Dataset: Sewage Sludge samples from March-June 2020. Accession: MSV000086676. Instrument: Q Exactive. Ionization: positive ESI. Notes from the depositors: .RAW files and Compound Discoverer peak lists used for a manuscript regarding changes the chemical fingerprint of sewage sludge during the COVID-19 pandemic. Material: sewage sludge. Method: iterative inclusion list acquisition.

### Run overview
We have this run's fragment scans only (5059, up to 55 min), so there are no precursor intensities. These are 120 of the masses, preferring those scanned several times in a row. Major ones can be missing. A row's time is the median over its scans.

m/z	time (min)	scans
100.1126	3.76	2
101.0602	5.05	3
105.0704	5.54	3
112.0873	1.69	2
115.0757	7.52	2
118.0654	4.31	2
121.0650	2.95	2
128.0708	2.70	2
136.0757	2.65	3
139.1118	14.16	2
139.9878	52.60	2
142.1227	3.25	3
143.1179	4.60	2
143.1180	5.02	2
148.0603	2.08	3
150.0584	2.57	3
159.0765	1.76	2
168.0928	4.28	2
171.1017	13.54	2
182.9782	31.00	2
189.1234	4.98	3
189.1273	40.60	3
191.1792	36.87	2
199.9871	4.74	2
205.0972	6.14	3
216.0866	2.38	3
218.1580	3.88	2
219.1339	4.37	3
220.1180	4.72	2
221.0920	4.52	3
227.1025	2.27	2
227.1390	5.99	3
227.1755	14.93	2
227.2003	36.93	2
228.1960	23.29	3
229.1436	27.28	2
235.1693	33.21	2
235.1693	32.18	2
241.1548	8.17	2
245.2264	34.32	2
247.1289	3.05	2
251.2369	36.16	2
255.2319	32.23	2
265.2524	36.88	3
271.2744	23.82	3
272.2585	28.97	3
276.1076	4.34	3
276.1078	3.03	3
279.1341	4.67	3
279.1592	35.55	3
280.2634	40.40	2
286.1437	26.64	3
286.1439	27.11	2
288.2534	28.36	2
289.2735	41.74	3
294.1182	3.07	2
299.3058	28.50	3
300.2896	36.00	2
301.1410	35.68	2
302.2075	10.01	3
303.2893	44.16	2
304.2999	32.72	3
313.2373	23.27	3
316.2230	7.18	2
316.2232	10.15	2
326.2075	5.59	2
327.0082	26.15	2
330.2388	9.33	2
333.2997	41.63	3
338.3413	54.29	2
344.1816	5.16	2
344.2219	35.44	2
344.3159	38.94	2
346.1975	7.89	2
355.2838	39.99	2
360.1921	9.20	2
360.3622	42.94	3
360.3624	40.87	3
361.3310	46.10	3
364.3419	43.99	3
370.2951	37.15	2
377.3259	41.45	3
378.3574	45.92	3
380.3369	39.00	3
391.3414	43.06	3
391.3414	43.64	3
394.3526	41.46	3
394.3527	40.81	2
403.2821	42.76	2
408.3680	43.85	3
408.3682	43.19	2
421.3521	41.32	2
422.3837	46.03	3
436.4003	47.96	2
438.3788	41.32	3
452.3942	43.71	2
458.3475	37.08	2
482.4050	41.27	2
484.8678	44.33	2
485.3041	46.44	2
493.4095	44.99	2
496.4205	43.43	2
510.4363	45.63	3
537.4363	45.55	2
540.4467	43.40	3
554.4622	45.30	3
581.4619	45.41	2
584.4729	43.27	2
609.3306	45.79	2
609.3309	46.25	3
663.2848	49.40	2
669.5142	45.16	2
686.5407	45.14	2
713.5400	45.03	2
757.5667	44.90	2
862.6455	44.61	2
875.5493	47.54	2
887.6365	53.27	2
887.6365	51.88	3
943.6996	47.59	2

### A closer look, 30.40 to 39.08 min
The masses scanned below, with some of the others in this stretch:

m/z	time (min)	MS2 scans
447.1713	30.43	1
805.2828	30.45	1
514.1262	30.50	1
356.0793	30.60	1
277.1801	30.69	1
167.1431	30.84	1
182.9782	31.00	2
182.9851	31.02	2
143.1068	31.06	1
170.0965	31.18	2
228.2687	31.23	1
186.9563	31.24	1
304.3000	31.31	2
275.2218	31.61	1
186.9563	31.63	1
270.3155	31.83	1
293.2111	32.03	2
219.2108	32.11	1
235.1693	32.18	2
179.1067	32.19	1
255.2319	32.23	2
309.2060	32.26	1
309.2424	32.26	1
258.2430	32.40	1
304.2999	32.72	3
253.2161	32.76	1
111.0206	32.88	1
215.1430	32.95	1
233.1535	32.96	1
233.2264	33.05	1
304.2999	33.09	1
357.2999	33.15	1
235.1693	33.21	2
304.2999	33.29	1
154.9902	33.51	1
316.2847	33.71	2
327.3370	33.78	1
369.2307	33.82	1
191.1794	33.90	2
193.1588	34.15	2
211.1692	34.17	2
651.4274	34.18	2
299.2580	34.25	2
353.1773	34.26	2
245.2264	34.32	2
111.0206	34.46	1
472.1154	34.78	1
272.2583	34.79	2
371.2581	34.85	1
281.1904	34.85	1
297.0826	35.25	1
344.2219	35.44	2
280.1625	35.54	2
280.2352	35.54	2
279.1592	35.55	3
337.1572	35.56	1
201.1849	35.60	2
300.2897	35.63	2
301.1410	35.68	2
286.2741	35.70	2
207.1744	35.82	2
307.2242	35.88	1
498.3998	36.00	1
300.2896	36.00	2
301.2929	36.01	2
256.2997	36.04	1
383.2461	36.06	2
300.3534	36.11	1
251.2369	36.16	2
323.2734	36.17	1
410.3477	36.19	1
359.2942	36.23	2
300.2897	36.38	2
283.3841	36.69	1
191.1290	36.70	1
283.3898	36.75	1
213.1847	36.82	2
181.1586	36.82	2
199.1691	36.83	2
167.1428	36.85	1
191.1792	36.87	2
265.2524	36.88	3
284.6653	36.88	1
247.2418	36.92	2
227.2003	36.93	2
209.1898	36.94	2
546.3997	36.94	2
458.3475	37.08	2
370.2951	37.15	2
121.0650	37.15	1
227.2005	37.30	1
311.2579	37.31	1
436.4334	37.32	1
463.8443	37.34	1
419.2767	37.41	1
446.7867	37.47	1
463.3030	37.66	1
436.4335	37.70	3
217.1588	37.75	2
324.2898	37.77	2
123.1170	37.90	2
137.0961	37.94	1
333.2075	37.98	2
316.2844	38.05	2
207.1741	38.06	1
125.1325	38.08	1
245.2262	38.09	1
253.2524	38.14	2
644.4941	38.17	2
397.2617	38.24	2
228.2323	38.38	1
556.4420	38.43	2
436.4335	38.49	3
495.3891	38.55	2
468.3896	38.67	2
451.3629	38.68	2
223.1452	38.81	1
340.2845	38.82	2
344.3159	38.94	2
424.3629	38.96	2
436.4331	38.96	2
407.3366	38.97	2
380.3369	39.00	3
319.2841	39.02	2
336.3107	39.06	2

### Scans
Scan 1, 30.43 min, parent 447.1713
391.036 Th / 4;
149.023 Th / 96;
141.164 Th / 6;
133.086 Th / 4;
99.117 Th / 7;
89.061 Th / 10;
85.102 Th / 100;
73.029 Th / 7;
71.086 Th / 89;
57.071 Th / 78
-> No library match. No confident formula. Fragments with one fitting formula: 99.117 C7H15+, 89.061 C4H9O2+, 85.102 C6H13+, 73.029 C3H5O2+, 71.086 C5H11+.

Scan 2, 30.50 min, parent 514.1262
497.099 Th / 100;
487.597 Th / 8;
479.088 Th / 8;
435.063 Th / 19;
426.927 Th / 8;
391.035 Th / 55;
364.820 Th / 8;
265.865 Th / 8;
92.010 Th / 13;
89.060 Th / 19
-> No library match. Tentative formulas, best first: C27H20N3O8+, score 0.18. Fragments with one fitting formula: 89.060 C4H9O2+.

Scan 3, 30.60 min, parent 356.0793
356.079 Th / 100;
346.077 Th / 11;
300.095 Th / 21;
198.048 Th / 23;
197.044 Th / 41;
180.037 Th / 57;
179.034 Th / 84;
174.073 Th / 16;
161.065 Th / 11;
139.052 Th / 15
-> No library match. No confident formula.

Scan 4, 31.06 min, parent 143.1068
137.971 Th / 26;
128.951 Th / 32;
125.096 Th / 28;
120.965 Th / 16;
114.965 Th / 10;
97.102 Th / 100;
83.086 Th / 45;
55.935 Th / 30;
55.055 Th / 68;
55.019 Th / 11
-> Best ion formula, uncertain: C8H15O2+. The call may need more than this one scan.
Possible structures for C8H14O2 [M+H]+ (probability): 0.37 gamma-Octanolactone, CCCCC1CCC(=O)O1; 0.12 CCCC1CCCC(=O)O1; 0.51 other
Peak formulas, by exact mass: 125.096 C8H13O+ (H2O lost); 97.102 C7H13+ (CH2O2 lost); 83.086 C6H11+ (C2H4O2 lost); 55.055 C4H7+ (C4H8O2 lost); 55.019 C3H3O+ (C5H12O lost)

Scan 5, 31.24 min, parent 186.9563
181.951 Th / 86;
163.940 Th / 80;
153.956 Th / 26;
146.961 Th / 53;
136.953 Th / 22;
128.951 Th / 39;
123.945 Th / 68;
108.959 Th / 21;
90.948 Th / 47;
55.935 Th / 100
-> Reads as inorganic or metal-containing ion.

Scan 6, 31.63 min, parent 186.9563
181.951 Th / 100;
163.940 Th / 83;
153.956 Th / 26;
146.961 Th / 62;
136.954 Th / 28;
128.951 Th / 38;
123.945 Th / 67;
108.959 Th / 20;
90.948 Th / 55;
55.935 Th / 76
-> Reads as inorganic or metal-containing ion.

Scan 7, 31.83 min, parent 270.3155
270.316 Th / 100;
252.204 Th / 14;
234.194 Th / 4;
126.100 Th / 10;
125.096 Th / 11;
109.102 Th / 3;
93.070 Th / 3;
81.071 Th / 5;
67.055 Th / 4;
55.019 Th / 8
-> Best ion formula, uncertain: C18H40N+.

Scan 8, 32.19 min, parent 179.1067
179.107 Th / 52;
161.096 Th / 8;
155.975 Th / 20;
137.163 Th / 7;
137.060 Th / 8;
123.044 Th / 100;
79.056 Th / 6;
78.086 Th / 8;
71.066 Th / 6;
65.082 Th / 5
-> The ion is C11H15O2+.
Peak formulas, by exact mass: 179.107 precursor; 161.096 C11H13O+ (H2O lost); 137.060 C8H9O2+ (C3H6 lost); 123.044 C7H7O2+ (C4H8 lost)

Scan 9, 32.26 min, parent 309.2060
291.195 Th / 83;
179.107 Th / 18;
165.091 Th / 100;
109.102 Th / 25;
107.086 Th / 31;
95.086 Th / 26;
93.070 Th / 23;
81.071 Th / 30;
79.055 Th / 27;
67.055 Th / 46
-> Likely formula C18H28O4 ([M+H]+, ion C18H29O4+).
Peak formulas, by exact mass: 179.107 C11H15O2+; 165.091 C10H13O2+; 109.102 C8H13+; 107.086 C8H11+; 95.086 C7H11+; 93.070 C7H9+; 81.071 C6H9+; 79.055 C6H7+; 67.055 C5H7+

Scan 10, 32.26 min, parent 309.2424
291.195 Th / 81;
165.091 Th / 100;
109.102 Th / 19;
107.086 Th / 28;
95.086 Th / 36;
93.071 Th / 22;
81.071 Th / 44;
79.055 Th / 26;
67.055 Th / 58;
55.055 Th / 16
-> The ion is C19H33O3+.
Peak formulas, by exact mass: 165.091 C10H13O2+; 109.102 C8H13+; 107.086 C8H11+; 95.086 C7H11+; 93.071 C7H9+; 81.071 C6H9+; 79.055 C6H7+; 67.055 C5H7+; 55.055 C4H7+

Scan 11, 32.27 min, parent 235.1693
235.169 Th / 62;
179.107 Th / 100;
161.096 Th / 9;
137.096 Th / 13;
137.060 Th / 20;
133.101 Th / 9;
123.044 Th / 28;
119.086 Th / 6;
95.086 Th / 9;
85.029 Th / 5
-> The ion is C15H23O2+.
Peak formulas, by exact mass: 235.169 precursor; 179.107 C11H15O2+ (C4H8 lost); 161.096 C11H13O+ (C4H10O lost); 137.096 C9H13O+ (C6H10O lost); 137.060 C8H9O2+ (C7H14 lost); 133.101 C10H13+; 123.044 C7H7O2+; 119.086 C9H11+; 95.086 C7H11+; 85.029 C4H5O2+

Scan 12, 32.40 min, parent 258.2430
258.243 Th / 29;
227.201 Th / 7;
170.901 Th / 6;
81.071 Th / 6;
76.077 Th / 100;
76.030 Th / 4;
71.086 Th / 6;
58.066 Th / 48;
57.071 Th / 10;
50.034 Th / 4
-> Likely formula C15H31NO2 ([M+H]+, ion C15H32NO2+).
Peak formulas, by exact mass: 258.243 precursor; 227.201 C14H27O2+ (CH5N lost); 81.071 C6H9+; 76.077 C3H10NO+; 71.086 C5H11+; 58.066 C3H8N+; 57.071 C4H9+

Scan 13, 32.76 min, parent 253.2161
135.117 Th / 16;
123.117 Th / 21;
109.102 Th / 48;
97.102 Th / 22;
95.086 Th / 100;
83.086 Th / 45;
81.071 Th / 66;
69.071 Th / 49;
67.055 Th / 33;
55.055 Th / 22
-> The ion is C16H29O2+. Likely class: Fatty Acyls.
Peak formulas, by exact mass: 135.117 C10H15+; 123.117 C9H15+; 109.102 C8H13+; 97.102 C7H13+; 95.086 C7H11+; 83.086 C6H11+; 81.071 C6H9+; 69.071 C5H9+; 67.055 C5H7+; 55.055 C4H7+

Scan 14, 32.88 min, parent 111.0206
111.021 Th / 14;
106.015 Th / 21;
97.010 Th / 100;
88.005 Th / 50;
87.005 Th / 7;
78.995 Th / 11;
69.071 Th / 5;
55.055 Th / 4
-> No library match. No confident formula. Losses from the precursor: CH4O to 78.995.

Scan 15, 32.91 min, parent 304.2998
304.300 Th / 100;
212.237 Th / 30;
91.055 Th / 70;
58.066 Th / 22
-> [M]+ of C21H38N: Benzododecinium, CCCCCCCCCCCC[N+](C)(C)Cc1ccccc1, or an isomer much like it. Likely class: Benzene and substituted derivatives.
Peak formulas, by exact mass: 304.300 precursor; 212.237 C14H30N+ (C7H8 lost); 91.055 C7H7+; 58.066 C3H8N+

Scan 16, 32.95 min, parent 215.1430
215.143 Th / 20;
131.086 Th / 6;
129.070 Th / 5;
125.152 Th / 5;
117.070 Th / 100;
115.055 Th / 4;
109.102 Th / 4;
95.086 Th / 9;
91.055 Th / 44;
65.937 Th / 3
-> The ion is C15H19O+.
Peak formulas, by exact mass: 215.143 precursor; 131.086 C10H11+ (C5H8O lost); 129.070 C10H9+ (C5H10O lost); 117.070 C9H9+ (C6H10O lost); 115.055 C9H7+; 109.102 C8H13+; 95.086 C7H11+; 91.055 C7H7+

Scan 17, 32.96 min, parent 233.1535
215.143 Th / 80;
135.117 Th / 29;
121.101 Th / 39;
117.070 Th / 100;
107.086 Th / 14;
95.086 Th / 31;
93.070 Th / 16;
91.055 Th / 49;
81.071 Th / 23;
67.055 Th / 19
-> The ion is C15H21O2+.
Peak formulas, by exact mass: 215.143 C15H19O+ (H2O lost); 135.117 C10H15+ (C5H6O2 lost); 121.101 C9H13+; 117.070 C9H9+; 107.086 C8H11+; 95.086 C7H11+; 93.070 C7H9+; 91.055 C7H7+; 81.071 C6H9+; 67.055 C5H7+

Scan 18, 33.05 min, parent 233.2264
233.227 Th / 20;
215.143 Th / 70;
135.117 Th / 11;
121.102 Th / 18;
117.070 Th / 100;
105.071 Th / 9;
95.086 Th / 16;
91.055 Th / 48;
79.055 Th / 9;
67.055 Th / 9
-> The ion is C17H29+. A better scan would help confirm this.

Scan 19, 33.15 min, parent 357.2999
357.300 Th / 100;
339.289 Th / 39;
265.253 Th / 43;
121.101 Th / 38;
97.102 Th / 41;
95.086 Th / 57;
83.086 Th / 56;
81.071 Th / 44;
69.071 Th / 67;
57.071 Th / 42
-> Lipid MG 18:1 (C21H40O4, [M+H]+); chains and positions are not fixed.
Peak formulas, by exact mass: 357.300 precursor; 121.101 C9H13+; 97.102 C7H13+; 95.086 C7H11+; 83.086 C6H11+; 81.071 C6H9+; 69.071 C5H9+; 57.071 C4H9+

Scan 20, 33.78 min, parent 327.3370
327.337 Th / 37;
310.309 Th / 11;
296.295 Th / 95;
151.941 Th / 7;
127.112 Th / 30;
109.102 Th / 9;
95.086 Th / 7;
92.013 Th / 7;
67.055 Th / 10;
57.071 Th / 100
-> Likely formula C20H42N2O ([M+H]+, ion C20H43N2O+).
Possible structures for C20H42N2O [M+H]+ (probability): 0.07 N-(12-aminododecyl)octanamide, CCCCCCCC(=O)NCCCCCCCCCCCCN; 0.07 N-[3-(methylamino)propyl]hexadecanamide, CCCCCCCCCCCCCCCC(=O)NCCCNC; 0.86 other
Peak formulas, by exact mass: 327.337 precursor; 127.112 C8H15O+; 109.102 C8H13+; 95.086 C7H11+; 67.055 C5H7+; 57.071 C4H9+

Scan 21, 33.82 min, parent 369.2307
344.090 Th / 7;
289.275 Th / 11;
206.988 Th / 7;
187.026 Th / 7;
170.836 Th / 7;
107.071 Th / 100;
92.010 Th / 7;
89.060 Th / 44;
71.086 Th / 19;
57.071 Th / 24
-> Tentatively 2-(2-tridecoxyethoxy)ethyl hydrogen sulfate, CCCCCCCCCCCCCOCCOCCOS(=O)(=O)O or a related isomer (C17H36O6S, [M+H]+). Likely class: Organic sulfuric acids and derivatives.
Peak formulas, by exact mass: 289.275 C17H37O3+ (SO3 lost); 107.071 C4H11O3+; 89.060 C4H9O2+; 71.086 C5H11+; 57.071 C4H9+

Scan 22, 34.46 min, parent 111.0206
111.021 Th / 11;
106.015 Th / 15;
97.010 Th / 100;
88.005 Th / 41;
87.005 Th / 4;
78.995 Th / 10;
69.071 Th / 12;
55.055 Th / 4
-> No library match. No confident formula. Losses from the precursor: CH4O to 78.995.

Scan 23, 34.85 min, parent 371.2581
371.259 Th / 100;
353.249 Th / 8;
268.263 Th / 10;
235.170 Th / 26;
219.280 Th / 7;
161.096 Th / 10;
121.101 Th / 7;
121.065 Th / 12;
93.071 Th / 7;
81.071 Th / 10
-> Tentatively CC(CCC(=O)O)C1CCC2C3=CC=C4CC(=O)CCC4(C)C3CCC21C or a related isomer (C24H34O3, [M+H]+). Likely class: Steroids and steroid derivatives.
Possible structures (probability): 0.39 CC(CCC(=O)O)C1CCC2C3=CC=C4CC(=O)CCC4(C)C3CCC21C as [M+H]+; 0.09 3,6-Diketocholanic acid, CC(CCC(=O)O)C1CCC2C3CC(=O)C4CC(=O)CCC4(C)C3CCC12C as [M+H-H2O]+; 0.04 3beta-Hydroxy-7-oxochol-5-en-24-oic Acid, CC(CCC(=O)O)C1CCC2C3C(=O)C=C4CC(O)CCC4(C)C3CCC12C as [M+H-H2O]+; 0.03 CC(CCC(=O)O)C1CCC2C3C(=O)C=C4C=CCCC4(C)C3CCC12C as [M+H]+ (in silico); 0.45 other
Peak formulas, by exact mass: 371.259 precursor; 353.249 C24H33O2+ (H2O lost); 235.170 C15H23O2+; 121.101 C9H13+; 121.065 C8H9O+; 93.071 C7H9+; 81.071 C6H9+

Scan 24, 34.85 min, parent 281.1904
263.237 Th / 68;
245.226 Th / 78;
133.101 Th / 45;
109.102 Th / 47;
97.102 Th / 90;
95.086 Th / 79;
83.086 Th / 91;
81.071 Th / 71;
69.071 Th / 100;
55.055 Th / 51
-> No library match. No confident formula. Fragments with one fitting formula: 133.101 C10H13+, 109.102 C8H13+, 97.102 C7H13+, 95.086 C7H11+, 83.086 C6H11+, 81.071 C6H9+.

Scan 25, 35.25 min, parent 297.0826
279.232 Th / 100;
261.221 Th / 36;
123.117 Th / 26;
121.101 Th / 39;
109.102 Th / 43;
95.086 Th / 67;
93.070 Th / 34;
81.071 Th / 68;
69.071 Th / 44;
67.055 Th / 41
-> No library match. No confident formula. Fragments with one fitting formula: 95.086 C7H11+, 93.070 C7H9+, 81.071 C6H9+.

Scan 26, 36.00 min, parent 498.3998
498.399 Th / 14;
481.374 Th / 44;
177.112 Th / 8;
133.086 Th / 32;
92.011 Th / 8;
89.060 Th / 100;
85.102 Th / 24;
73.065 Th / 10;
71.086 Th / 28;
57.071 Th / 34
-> Tentatively CCCCCCCCCCCOCCOCCOCCOCCOCCOCCOCCO or a related isomer (C25H52O8, [M+NH4]+). Likely class: Organooxygen compounds.
Peak formulas, by exact mass: 498.399 precursor; 133.086 C6H13O3+; 89.060 C4H9O2+; 85.102 C6H13+; 73.065 C4H9O+; 71.086 C5H11+; 57.071 C4H9+

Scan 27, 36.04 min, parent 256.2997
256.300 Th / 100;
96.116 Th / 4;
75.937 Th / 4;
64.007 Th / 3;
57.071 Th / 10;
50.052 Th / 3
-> The ion is C17H38N+.

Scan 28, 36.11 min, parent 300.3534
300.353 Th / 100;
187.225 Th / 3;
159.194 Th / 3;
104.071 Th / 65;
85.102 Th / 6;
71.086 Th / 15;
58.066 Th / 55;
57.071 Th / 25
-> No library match. No confident formula. Fragments with one fitting formula: 85.102 C6H13+.

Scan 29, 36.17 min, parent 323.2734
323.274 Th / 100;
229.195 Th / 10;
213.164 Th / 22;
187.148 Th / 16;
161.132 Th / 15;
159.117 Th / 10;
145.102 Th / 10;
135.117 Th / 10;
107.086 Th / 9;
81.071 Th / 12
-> Best ion formula, uncertain: C24H35+.
Peak formulas, by exact mass: 323.274 precursor; 229.195 C17H25+ (C7H10 lost); 213.164 C16H21+; 187.148 C14H19+; 161.132 C12H17+; 159.117 C12H15+; 145.102 C11H13+; 135.117 C10H15+; 107.086 C8H11+; 81.071 C6H9+

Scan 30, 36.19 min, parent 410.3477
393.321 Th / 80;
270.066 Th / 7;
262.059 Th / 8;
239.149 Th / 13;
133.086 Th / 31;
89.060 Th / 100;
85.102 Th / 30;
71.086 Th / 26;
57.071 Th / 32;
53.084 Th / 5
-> Tentatively 2-[2-[2-[2-(2-undecoxyethoxy)ethoxy]ethoxy]ethoxy]ethanol, CCCCCCCCCCCOCCOCCOCCOCCOCCO or a related isomer (C21H44O6, [M+NH4]+). Likely class: Organooxygen compounds.
Peak formulas, by exact mass: 85.102 C6H13+; 71.086 C5H11+; 57.071 C4H9+

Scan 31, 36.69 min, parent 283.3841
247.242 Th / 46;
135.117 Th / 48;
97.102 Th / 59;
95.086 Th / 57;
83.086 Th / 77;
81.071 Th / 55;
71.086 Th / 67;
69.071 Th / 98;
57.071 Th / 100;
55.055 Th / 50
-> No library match. No confident formula. Fragments with one fitting formula: 83.086 C6H11+, 81.071 C6H9+, 71.086 C5H11+.

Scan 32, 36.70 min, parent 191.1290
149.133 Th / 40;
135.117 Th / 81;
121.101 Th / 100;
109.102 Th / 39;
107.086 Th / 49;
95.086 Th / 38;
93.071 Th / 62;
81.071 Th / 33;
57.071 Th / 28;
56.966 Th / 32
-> Best ion formula, uncertain: C10H15N4+.
Peak formulas, by exact mass: 109.102 C8H13+ (C2H2N4 lost); 107.086 C8H11+ (C2H4N4 lost); 95.086 C7H11+ (C3H4N4 lost); 93.071 C7H9+ (C3H6N4 lost); 81.071 C6H9+; 57.071 C4H9+

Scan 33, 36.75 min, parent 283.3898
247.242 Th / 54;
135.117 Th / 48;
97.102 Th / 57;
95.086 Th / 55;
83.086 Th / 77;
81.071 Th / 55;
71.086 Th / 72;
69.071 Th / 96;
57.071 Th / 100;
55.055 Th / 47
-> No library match. No confident formula. Fragments with one fitting formula: 83.086 C6H11+, 81.071 C6H9+, 71.086 C5H11+.

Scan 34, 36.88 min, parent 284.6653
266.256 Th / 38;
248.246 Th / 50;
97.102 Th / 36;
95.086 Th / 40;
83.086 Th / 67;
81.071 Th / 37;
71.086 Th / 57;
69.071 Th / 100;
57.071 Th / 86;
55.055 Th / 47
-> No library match. No confident formula. Fragments with one fitting formula: 83.086 C6H11+, 81.071 C6H9+, 71.086 C5H11+.

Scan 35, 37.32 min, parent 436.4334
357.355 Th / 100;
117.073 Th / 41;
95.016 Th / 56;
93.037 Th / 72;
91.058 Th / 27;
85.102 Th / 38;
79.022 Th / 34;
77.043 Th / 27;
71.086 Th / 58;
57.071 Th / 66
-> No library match. No confident formula. Fragments with one fitting formula: 85.102 C6H13+.

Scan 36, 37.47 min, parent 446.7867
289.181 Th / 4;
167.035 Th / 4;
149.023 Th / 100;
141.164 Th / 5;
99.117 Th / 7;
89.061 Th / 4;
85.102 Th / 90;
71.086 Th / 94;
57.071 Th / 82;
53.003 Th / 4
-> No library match. No confident formula. Fragments with one fitting formula: 149.023 C8H5O3+, 141.164 C10H21+, 99.117 C7H15+, 85.102 C6H13+.

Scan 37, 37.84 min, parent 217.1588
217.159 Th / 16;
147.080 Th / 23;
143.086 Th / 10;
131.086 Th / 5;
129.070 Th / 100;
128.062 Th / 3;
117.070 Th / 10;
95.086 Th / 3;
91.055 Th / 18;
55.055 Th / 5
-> [M+H]+ of C15H20O, probably alpha-hexylcinnamaldehyde, CCCCCCC(C=O)=Cc1ccccc1. Likely class: Cinnamaldehydes.
Possible structures for C15H20O [M+H]+ (probability): 0.78 alpha-hexylcinnamaldehyde, CCCCCCC(C=O)=Cc1ccccc1; 0.22 other
Peak formulas, by exact mass: 217.159 precursor; 147.080 C10H11O+ from *CC(C=O)=Cc1ccccc1; 143.086 C11H11+ (C4H10O lost); 131.086 C10H11+ (C5H10O lost); 129.070 C10H9+ (C5H12O lost); 117.070 C9H9+; 91.055 C7H7+ benzyl/tropylium; 55.055 C4H7+

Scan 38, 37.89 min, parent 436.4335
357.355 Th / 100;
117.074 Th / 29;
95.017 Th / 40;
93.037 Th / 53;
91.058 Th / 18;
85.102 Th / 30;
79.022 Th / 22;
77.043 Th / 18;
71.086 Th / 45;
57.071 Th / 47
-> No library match. No confident formula. Fragments with one fitting formula: 85.102 C6H13+, 71.086 C5H11+.

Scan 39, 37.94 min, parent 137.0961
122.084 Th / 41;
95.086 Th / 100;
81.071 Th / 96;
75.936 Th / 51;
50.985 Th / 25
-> Likely formula C9H12O ([M+H]+, ion C9H13O+).
Peak formulas, by exact mass: 95.086 C7H11+ (C2H2O lost); 81.071 C6H9+ (C3H4O lost)

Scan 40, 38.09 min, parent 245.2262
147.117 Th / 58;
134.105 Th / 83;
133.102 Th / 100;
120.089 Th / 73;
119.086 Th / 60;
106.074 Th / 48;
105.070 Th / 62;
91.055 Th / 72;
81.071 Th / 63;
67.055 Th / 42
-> The ion is C18H29+. Much of the strong signal is not assigned to this ion.

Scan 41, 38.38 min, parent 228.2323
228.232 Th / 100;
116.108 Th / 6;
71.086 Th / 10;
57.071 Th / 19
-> Likely formula C14H29NO ([M+H]+, ion C14H30NO+).
Possible structures for C14H29NO [M+H]+ (probability): 0.38 Tetradecanamide, CCCCCCCCCCCCCC(N)=O; 0.07 NN-Dimethyllauramide, CCCCCCCCCCCC(=O)N(C)C; 0.03 2-ethyl-N-octan-2-ylbutanamide, CCCCCCC(C)NC(=O)C(CC)CC; 0.52 other
Peak formulas, by exact mass: 228.232 precursor; 116.108 C6H14NO+; 71.086 C5H11+; 57.071 C4H9+

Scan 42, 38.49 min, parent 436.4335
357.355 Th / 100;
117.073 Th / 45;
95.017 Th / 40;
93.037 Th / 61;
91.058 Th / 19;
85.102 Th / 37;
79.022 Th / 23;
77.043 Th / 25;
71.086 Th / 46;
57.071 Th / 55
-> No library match. No confident formula. Fragments with one fitting formula: 85.102 C6H13+.

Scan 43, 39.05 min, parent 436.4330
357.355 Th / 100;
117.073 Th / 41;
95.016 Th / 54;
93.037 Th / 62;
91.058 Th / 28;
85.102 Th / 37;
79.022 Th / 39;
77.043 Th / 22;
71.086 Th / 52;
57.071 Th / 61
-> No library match. No confident formula. Fragments with one fitting formula: 85.102 C6H13+.

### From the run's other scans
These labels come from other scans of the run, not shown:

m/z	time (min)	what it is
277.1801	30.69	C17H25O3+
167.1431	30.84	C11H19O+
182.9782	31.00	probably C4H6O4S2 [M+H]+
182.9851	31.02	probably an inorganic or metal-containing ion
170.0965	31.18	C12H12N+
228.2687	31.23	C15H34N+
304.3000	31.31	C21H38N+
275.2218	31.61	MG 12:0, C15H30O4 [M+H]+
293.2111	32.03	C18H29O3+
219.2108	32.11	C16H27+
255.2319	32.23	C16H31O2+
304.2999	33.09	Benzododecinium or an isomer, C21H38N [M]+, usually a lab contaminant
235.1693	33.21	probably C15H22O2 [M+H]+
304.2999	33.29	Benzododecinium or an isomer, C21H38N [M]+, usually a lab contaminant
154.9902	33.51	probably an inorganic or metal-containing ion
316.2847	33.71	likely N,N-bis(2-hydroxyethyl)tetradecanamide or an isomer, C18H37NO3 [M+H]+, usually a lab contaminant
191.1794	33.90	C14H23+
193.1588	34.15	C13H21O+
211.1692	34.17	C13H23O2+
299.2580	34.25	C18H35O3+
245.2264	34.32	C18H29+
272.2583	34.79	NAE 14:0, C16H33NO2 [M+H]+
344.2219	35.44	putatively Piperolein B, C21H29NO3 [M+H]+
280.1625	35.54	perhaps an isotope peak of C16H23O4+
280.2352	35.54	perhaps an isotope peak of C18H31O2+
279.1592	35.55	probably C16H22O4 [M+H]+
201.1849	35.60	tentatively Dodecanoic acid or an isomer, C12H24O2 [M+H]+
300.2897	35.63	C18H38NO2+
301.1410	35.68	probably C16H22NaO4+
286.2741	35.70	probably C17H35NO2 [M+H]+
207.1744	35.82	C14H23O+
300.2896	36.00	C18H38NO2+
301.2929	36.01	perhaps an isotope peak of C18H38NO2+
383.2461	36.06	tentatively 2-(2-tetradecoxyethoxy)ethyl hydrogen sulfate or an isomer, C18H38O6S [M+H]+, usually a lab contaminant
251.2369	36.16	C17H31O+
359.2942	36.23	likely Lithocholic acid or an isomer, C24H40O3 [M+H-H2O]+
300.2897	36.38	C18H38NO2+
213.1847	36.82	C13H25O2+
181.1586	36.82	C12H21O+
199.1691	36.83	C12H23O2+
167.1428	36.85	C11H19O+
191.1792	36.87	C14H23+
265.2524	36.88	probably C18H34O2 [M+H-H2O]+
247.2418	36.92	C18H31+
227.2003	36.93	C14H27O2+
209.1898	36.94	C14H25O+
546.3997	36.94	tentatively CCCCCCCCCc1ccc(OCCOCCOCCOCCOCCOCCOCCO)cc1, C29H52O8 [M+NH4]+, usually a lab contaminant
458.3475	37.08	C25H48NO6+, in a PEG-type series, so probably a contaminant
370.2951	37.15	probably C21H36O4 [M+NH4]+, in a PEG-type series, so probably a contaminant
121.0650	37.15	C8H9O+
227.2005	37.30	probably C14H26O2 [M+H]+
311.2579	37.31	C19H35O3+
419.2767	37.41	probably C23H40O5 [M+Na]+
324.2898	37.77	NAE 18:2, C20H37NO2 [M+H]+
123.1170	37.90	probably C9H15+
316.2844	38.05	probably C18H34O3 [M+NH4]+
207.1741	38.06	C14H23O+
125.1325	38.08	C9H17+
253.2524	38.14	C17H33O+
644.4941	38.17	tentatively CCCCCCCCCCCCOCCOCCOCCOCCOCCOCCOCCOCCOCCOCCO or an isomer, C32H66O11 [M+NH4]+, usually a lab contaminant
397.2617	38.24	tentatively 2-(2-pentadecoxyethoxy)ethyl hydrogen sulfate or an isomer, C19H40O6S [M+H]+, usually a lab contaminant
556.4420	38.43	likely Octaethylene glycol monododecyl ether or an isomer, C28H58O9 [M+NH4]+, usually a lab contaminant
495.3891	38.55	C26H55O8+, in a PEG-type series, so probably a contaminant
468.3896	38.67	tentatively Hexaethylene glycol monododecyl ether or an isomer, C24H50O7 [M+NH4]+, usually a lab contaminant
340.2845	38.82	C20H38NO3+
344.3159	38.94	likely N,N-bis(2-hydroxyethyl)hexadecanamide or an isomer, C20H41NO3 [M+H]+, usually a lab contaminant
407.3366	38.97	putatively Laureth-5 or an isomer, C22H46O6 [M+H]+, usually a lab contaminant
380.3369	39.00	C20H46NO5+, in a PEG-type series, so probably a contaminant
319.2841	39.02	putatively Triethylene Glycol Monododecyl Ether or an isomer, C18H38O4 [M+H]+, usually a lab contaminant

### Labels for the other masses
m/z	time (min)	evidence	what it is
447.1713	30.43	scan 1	no label
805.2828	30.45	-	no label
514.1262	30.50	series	probably a PEG-type polymer or detergent, one of a series with steps of C2H4O
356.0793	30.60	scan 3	no label
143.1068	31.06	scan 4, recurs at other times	tentatively C8H15O2+ (perhaps background, or a peak's tail)
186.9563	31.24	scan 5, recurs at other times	probably an inorganic or metal-containing ion (perhaps background, or a peak's tail)
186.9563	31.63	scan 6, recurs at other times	probably an inorganic or metal-containing ion (perhaps background, or a peak's tail)
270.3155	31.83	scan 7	tentatively C18H40N+
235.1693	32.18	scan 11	C15H23O2+
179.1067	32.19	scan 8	C11H15O2+
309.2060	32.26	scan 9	probably C18H28O4 [M+H]+
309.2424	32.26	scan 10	C19H33O3+
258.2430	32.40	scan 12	probably C15H31NO2 [M+H]+
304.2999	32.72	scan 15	Benzododecinium or an isomer, C21H38N [M]+, usually a lab contaminant
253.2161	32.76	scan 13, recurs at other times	C16H29O2+ (perhaps background, or a peak's tail)
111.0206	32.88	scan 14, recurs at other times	no label (perhaps background, or a peak's tail)
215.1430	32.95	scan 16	C15H19O+
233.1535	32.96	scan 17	C15H21O2+
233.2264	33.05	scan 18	probably C17H29+
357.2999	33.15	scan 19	MG 18:1, C21H40O4 [M+H]+
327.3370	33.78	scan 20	probably C20H42N2O [M+H]+
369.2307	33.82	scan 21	tentatively 2-(2-tridecoxyethoxy)ethyl hydrogen sulfate or an isomer, C17H36O6S [M+H]+, usually a lab contaminant
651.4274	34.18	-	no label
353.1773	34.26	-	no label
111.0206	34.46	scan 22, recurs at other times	no label (perhaps background, or a peak's tail)
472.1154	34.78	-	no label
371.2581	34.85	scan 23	tentatively CC(CCC(=O)O)C1CCC2C3=CC=C4CC(=O)CCC4(C)C3CCC21C or an isomer, C24H34O3 [M+H]+
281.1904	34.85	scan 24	no label
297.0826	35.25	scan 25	no label
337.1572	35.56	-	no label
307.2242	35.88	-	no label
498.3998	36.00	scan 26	tentatively CCCCCCCCCCCOCCOCCOCCOCCOCCOCCOCCO or an isomer, C25H52O8 [M+NH4]+, usually a lab contaminant
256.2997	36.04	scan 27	probably C17H38N+
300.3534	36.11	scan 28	no label
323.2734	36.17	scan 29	tentatively C24H35+
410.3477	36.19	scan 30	tentatively 2-[2-[2-[2-(2-undecoxyethoxy)ethoxy]ethoxy]ethoxy]ethanol or an isomer, C21H44O6 [M+NH4]+, usually a lab contaminant
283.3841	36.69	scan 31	no label
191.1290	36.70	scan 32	tentatively C10H15N4+
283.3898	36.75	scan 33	no label
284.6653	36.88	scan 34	no label
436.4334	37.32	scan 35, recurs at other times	no label (perhaps background, or a peak's tail)
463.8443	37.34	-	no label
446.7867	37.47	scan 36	no label
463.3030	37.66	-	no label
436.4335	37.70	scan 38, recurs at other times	no label (perhaps background, or a peak's tail)
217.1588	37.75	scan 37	likely alpha-hexylcinnamaldehyde, C15H20O [M+H]+
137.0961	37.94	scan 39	probably C9H12O [M+H]+
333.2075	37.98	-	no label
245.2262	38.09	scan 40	probably C18H29+ (the spectrum may be mixed)
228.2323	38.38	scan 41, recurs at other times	probably C14H29NO [M+H]+ (perhaps background, or a peak's tail)
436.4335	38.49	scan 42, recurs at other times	no label (perhaps background, or a peak's tail)
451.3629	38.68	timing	probably [M+H]+ of the molecule that gives 468.3896 (tentatively Hexaethylene glycol monododecyl ether or an isomer), usually a lab contaminant
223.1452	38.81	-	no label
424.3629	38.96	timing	probably [M+NH4]+ of the molecule that gives 407.3366 (putatively Laureth-5 or an isomer), usually a lab contaminant
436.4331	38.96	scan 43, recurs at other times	no label (perhaps background, or a peak's tail)
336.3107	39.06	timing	probably [M+NH4]+ of the molecule that gives 319.2841 (putatively Triethylene Glycol Monododecyl Ether or an isomer), usually a lab contaminant

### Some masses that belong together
- At 38.67 min, 2 masses probably come from one molecule, tentatively Hexaethylene glycol monododecyl ether or an isomer (C24H50O7), usually a lab contaminant: 468.3896 [M+NH4]+ and 451.3629 [M+H]+.
- At 38.97 min, 2 masses probably come from one molecule, putatively Laureth-5 or an isomer (C22H46O6), usually a lab contaminant: 407.3366 [M+H]+ and 424.3629 [M+NH4]+.
- At 39.02 min, 2 masses probably come from one molecule, putatively Triethylene Glycol Monododecyl Ether or an isomer (C18H38O4), usually a lab contaminant: 319.2841 [M+H]+ and 336.3107 [M+NH4]+.